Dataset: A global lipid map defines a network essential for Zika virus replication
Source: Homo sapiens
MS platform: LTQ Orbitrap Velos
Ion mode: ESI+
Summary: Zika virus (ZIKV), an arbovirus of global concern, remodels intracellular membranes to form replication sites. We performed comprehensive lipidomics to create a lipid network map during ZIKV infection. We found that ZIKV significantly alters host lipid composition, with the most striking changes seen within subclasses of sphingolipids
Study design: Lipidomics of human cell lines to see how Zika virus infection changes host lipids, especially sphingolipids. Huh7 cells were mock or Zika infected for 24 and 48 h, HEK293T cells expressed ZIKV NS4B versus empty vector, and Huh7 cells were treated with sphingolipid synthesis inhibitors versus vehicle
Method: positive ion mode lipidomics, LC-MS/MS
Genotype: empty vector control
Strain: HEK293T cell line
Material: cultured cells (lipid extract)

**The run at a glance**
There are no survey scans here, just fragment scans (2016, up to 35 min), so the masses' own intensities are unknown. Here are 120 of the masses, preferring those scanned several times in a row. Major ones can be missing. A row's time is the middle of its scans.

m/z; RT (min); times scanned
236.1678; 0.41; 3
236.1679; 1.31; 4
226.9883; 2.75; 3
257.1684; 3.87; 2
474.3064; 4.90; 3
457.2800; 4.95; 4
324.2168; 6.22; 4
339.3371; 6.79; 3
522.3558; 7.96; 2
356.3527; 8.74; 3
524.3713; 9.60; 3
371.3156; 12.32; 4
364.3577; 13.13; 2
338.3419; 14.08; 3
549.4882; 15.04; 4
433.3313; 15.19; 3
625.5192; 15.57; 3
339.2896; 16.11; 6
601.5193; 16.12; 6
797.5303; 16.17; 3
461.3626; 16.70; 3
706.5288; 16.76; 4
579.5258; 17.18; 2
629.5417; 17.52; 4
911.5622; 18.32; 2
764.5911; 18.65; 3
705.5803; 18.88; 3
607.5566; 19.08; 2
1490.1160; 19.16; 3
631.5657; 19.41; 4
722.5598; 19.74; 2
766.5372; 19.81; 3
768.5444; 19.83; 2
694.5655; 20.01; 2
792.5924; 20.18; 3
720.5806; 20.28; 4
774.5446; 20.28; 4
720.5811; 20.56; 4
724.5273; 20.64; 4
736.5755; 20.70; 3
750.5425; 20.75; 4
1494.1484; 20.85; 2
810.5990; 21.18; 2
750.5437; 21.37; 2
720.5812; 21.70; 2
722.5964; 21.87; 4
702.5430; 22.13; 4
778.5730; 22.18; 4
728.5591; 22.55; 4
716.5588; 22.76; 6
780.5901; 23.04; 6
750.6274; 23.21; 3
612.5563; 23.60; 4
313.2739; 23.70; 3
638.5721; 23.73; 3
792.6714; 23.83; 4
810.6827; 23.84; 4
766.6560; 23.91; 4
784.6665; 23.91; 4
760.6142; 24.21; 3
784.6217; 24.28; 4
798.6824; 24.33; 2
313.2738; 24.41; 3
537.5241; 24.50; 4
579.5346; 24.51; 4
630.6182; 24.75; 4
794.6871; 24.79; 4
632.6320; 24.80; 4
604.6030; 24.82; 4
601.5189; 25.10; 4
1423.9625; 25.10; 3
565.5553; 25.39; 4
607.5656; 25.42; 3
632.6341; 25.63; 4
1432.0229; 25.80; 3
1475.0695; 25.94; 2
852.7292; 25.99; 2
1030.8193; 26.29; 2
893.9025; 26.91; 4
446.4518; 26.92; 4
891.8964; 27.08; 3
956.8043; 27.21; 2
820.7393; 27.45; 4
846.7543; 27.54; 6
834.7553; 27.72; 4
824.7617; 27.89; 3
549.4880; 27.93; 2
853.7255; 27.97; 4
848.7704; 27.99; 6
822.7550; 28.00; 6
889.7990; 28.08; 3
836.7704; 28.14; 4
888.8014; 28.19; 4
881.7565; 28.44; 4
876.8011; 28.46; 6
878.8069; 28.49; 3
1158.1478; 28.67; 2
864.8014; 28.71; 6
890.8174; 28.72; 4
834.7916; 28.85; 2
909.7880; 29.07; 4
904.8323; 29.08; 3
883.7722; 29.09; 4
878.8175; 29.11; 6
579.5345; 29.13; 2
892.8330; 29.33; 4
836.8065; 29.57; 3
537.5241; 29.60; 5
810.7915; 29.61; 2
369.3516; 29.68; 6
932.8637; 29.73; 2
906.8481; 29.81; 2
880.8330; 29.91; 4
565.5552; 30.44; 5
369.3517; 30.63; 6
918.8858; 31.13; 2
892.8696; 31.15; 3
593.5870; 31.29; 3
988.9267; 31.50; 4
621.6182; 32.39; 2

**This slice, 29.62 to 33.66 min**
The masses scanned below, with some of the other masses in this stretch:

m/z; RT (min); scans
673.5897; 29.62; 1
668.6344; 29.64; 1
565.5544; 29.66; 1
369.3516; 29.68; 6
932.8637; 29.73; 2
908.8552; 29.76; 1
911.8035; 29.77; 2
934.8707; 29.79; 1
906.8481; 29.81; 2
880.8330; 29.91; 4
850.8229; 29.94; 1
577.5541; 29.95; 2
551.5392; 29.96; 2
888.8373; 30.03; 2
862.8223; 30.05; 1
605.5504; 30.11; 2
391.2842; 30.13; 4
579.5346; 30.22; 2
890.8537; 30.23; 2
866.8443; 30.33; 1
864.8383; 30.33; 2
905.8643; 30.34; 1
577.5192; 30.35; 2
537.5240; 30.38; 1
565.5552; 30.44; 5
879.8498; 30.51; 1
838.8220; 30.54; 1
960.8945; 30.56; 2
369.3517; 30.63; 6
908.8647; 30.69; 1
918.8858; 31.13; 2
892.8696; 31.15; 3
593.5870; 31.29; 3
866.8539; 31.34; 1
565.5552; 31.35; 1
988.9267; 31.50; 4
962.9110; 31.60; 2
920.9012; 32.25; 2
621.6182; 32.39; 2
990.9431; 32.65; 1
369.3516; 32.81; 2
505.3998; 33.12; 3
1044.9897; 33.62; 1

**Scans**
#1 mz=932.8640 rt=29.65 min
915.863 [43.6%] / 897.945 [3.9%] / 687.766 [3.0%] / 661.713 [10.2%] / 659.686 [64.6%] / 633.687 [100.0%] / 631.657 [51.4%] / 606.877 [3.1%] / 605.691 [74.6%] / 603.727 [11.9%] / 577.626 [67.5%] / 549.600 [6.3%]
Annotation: Ion formula probably C59H114NO6+.

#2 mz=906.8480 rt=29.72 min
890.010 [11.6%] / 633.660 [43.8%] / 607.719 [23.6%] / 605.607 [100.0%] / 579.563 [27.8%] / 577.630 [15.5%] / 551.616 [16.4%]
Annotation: Ion formula probably C57H112NO6+.

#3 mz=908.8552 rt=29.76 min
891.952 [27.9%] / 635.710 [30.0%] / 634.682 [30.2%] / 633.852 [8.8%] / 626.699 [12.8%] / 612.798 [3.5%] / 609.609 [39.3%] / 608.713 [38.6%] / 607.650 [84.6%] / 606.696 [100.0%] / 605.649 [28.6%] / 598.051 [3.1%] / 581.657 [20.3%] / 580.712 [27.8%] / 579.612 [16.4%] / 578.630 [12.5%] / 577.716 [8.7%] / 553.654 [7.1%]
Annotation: Ion formula probably C57H112NO6+. The selected precursor is its M+2 isotope peak.

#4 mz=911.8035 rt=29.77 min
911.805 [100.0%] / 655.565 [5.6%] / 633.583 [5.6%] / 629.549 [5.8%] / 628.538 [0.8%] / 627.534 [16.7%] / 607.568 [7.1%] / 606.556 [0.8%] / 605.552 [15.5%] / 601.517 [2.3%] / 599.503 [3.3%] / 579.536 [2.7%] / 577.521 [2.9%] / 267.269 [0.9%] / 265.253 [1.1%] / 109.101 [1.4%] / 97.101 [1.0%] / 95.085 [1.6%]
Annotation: Likely formula C57H108O6 ([M+Na]+, ion C57H108NaO6+). Confidence 0.86.
Peak formulas, by exact mass:
- 95.085 C7H11+
- 97.101 C7H13+
- 109.101 C8H13+
- 265.253 C18H33O+
- 267.269 C18H35O+
- 577.521 C37H69O4+
- 579.536 C37H71O4+
- 599.503 C37H68NaO4+
- 601.517 C37H70NaO4+
- 605.552 C39H73O4+
- 607.568 C39H75O4+
- 627.534 C39H72NaO4+
- 629.549 C39H74NaO4+
- 633.583 C41H77O4+
- 655.565 C41H76NaO4+
- 911.805 C57H108NaO6+ (precursor)

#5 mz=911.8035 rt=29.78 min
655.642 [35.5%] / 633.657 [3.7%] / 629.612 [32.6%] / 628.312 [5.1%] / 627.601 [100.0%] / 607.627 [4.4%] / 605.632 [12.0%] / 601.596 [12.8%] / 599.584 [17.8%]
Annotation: Ion formula C57H108NaO6+; adduct and structure open. A better scan would help confirm this.

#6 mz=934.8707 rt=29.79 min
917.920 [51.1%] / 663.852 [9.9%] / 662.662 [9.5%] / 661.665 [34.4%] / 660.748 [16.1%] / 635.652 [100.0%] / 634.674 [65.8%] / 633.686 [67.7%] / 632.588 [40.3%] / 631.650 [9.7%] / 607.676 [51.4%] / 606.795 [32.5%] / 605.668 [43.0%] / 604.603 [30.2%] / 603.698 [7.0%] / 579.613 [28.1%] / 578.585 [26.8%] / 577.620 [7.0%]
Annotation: Ion formula probably C59H114NO6+. The selected precursor is its M+2 isotope peak.

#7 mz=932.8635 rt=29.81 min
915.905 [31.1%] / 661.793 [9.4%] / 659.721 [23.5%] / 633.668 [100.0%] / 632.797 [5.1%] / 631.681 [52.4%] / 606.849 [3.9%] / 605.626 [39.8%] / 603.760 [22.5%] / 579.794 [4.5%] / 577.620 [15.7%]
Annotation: Ion formula probably C59H114NO6+. A better scan would help confirm this.

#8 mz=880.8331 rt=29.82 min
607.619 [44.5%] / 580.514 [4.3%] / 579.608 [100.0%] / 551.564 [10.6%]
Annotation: Ion formula probably C55H110NO6+.
Peak formulas, by exact mass:
- 579.608 C39H79O2+

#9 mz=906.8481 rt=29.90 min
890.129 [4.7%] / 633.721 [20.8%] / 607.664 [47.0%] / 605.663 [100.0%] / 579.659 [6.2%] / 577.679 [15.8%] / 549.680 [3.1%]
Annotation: Elutes with scan 4, and together they fit one molecule, C57H108O6, as [M+Na]+ there and [M+NH4]+ here. The ion is then C57H112NO6+.

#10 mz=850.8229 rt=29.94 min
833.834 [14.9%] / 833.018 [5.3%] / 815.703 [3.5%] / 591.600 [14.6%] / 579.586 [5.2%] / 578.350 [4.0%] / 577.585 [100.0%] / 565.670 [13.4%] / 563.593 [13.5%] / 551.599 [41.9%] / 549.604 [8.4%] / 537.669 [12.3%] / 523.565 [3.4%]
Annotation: Ion formula probably C54H108NO5+. A better scan would help confirm this. Much of the strong signal is not assigned to this ion.

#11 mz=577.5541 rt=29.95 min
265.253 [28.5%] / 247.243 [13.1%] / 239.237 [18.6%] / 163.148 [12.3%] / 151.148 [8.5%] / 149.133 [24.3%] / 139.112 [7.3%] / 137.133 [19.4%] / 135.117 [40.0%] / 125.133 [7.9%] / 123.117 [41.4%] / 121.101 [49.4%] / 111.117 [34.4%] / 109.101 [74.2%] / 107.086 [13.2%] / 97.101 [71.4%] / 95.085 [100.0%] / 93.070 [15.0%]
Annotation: Formula candidates: C38H73O3+, score 0.59. Assuming C38H73O3+: peaks explained: 265.253 C18H33O+, 247.243 C18H31+, 239.237 C16H31O+, 163.148 C12H19+, 151.148 C11H19+, 149.133 C11H17+, 139.112 C9H15O+, 137.133 C10H17+, 135.117 C10H15+, 125.133 C9H17+, 123.117 C9H15+, 121.101 C9H13+, 111.117 C8H15+, 109.101 C8H13+, 107.086 C8H11+, 97.101 C7H13+, 95.085 C7H11+, 93.070 C7H9+.

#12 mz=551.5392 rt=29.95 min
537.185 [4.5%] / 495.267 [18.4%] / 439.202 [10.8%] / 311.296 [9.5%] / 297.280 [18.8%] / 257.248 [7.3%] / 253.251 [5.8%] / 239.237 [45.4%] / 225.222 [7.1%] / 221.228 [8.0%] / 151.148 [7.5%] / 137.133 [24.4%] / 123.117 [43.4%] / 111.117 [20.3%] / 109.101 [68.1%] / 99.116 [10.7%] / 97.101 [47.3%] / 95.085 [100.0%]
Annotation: Formula candidates: C36H71O3+, score 0.80. Top candidate: [M+H]+ of C36H70O3. Assuming C36H71O3+: assigned product ions: 311.296 C20H39O2+, 297.280 C19H37O2+, 257.248 C16H33O2+, 239.237 C16H31O+, 225.222 C15H29O+, 151.148 C11H19+, 137.133 C10H17+, 123.117 C9H15+, 111.117 C8H15+, 109.101 C8H13+, 99.116 C7H15+, 97.101 C7H13+, 95.085 C7H11+.

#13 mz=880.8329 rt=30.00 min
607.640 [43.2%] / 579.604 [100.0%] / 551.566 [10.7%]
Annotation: Ion formula probably C55H110NO6+.

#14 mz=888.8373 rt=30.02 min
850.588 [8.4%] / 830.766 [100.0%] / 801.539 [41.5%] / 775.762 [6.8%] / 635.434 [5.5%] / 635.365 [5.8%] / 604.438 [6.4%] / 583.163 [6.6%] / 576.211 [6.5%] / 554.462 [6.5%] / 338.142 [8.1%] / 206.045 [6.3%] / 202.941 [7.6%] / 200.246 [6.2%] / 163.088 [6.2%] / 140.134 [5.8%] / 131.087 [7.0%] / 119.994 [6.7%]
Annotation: Ion formula probably C57H110NO5+. This ion alone may not settle the call.

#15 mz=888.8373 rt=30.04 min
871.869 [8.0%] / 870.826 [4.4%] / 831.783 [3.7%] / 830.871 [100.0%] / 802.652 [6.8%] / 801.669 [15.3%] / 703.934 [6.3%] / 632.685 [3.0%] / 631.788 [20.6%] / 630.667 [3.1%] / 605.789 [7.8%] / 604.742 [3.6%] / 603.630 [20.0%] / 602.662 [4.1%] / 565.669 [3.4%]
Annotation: Ion formula probably C57H110NO5+. Much of the strong signal is not assigned to this ion.

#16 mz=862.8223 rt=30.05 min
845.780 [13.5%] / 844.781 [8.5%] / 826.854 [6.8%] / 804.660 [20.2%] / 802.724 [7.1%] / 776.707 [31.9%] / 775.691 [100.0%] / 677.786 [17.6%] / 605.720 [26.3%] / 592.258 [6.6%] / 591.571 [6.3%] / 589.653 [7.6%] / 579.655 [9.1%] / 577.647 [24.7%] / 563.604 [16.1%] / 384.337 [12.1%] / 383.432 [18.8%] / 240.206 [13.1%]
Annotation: Ion formula probably C55H108NO5+. A better scan would help confirm this.

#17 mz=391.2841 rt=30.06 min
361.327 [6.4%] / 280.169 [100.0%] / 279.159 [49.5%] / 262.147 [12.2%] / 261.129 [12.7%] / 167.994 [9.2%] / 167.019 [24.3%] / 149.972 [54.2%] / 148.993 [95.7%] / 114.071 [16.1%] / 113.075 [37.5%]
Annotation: Likely formula C24H38O4 ([M+H]+, ion C24H39O4+). Much of the strong signal is not assigned to this ion.

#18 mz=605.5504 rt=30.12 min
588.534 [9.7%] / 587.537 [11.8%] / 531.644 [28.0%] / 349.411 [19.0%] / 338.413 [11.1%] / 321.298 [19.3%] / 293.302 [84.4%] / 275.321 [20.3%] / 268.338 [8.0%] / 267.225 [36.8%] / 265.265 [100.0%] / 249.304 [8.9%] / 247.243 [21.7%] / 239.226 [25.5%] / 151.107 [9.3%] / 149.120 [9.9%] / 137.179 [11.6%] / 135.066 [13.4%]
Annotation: Ion formula probably C39H73O4+.

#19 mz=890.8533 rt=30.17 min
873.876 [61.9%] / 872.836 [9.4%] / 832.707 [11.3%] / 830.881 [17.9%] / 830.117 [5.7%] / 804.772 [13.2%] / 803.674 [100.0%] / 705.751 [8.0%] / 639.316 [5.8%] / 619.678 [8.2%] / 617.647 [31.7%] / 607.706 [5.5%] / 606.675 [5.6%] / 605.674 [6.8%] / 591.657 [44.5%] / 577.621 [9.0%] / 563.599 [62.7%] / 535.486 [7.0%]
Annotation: Ion formula probably C57H112NO5+.

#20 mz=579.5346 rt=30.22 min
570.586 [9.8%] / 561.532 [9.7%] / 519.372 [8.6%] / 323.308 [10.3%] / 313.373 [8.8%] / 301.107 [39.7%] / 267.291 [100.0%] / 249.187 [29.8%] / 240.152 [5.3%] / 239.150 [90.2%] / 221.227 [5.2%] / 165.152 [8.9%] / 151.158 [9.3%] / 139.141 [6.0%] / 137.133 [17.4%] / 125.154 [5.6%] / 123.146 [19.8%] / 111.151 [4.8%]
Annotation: Ion formula C37H71O4+; adduct and structure open. A better scan would help confirm this.

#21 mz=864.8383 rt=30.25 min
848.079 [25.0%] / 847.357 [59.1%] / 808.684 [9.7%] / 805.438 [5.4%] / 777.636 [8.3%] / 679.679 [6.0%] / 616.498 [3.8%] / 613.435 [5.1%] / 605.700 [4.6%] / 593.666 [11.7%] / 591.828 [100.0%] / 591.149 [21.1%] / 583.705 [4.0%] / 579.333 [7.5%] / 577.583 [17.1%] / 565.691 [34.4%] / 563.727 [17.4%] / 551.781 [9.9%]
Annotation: Ion formula probably C55H110NO5+.

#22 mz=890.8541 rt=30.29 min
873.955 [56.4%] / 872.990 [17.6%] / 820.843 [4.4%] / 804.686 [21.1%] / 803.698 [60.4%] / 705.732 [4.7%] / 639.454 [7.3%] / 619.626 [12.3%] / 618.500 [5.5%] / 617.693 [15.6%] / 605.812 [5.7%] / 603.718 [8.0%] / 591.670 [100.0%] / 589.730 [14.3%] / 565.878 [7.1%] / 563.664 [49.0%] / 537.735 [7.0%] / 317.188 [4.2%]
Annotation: Ion formula probably C57H112NO5+. A better scan would help confirm this. Much of the strong signal is not assigned to this ion.

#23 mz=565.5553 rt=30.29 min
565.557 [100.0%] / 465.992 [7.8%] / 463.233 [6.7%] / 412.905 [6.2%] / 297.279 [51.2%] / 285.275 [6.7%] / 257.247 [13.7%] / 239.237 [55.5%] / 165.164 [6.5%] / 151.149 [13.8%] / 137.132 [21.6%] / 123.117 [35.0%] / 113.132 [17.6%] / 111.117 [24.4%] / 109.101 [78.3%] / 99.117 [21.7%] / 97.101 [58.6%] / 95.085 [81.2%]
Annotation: Formula candidates: C37H73O3+, score 0.87. Top candidate: [M+H]+ of C37H72O3. Assuming C37H73O3+: fragments: 297.279 C19H37O2+, 257.247 C16H33O2+, 239.237 C16H31O+, 165.164 C12H21+, 151.149 C11H19+, 137.132 C10H17+, 123.117 C9H15+, 113.132 C8H17+, 111.117 C8H15+, 109.101 C8H13+, 99.117 C7H15+, 97.101 C7H13+, 95.085 C7H11+.

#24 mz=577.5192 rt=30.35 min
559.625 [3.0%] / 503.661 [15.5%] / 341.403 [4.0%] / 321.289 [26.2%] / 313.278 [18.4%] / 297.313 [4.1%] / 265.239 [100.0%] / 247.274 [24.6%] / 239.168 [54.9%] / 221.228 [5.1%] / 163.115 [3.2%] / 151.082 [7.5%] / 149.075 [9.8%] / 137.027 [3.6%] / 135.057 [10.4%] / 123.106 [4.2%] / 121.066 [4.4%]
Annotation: Ion formula C37H69O4+; adduct and structure open. A better scan would help confirm this. Much of the strong signal is not assigned to this ion.

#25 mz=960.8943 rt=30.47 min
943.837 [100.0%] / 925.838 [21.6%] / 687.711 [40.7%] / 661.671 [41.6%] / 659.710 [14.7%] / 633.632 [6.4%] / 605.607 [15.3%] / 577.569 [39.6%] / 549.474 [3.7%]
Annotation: Ion formula probably C61H118NO6+.

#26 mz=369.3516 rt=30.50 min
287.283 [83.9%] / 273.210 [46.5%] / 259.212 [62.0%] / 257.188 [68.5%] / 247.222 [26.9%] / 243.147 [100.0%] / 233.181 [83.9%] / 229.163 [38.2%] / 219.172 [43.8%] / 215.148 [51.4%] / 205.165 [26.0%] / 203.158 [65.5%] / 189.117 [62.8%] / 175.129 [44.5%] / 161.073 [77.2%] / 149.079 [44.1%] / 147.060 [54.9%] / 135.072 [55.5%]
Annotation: Ion formula C27H45+; adduct and structure open. A better scan would help confirm this. Much of the strong signal is not assigned to this ion.

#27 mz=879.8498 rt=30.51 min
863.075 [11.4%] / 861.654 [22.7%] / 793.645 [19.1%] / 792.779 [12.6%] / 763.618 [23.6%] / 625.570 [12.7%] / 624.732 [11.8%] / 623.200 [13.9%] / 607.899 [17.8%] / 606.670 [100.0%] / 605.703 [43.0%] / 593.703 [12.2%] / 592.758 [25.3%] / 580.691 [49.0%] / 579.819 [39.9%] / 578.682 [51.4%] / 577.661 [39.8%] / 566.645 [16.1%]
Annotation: Ion formula probably C55H111N2O5+. This ion alone may not settle the call.

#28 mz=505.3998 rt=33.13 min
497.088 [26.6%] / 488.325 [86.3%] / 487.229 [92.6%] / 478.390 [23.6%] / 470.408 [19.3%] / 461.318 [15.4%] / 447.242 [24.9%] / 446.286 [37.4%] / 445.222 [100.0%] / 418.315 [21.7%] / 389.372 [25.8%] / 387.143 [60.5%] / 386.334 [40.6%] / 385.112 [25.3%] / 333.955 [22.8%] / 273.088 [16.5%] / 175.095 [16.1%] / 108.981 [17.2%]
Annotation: Losses from the precursor: HCN to 478.390.

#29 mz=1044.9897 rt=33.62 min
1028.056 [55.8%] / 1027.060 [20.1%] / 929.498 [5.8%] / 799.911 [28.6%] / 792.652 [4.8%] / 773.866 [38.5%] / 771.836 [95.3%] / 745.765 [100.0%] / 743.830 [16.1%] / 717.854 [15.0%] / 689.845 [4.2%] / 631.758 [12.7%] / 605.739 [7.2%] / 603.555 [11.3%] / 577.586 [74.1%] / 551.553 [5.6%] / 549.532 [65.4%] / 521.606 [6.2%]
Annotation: Ion formula probably C67H130NO6+.

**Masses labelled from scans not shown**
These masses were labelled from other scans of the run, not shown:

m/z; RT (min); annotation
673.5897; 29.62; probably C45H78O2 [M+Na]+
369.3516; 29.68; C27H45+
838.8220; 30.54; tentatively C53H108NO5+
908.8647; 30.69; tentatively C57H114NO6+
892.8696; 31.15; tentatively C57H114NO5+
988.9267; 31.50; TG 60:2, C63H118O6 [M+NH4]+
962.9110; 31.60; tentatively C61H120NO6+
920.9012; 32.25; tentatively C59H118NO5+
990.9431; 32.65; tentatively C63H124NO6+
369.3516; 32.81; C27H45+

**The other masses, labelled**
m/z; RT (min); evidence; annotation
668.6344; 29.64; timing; probably [M+NH4]+ of the molecule that gives 673.5897 (C45H78O2)
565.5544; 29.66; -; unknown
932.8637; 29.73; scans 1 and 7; tentatively C59H114NO6+
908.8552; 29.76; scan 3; perhaps an isotope peak of C57H112NO6+
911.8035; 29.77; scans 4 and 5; probably C57H108O6 [M+Na]+
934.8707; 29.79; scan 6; perhaps an isotope peak of C59H114NO6+
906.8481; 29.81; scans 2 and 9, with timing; probably [M+NH4]+ of the molecule that gives 911.8035 (C57H108O6)
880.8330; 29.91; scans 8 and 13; tentatively C55H110NO6+
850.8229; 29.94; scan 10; tentatively C54H108NO5+ (the spectrum may be mixed)
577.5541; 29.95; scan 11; unknown
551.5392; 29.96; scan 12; unknown
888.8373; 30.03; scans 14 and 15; tentatively C57H110NO5+
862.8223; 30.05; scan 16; tentatively C55H108NO5+
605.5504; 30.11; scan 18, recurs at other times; tentatively C39H73O4+ (perhaps background, or a peak's tail)
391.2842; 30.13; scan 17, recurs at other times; probably C24H38O4 [M+H]+ (the spectrum may be mixed) (perhaps background, or a peak's tail)
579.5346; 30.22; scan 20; probably C37H71O4+
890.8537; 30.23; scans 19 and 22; tentatively C57H112NO5+
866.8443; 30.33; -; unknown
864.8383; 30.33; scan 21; tentatively C55H110NO5+
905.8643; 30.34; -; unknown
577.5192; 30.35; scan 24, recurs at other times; probably C37H69O4+ (the spectrum may be mixed) (perhaps background, or a peak's tail)
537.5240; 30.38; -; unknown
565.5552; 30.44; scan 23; unknown
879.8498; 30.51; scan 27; tentatively C55H111N2O5+
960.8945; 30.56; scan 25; tentatively C61H118NO6+
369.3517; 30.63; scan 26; probably C27H45+ (the spectrum may be mixed)
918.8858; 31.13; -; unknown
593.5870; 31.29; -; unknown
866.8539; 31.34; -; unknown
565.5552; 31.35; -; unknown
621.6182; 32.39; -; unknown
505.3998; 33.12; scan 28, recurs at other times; unknown (perhaps background, or a peak's tail)
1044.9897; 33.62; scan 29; tentatively C67H130NO6+

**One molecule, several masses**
- At 29.62 min, 2 masses probably come from one molecule, C45H78O2: 673.5897 [M+Na]+ and 668.6344 [M+NH4]+.
- At 29.77 min, 2 masses probably come from one molecule, C57H108O6: 911.8035 [M+Na]+ and 906.8481 [M+NH4]+.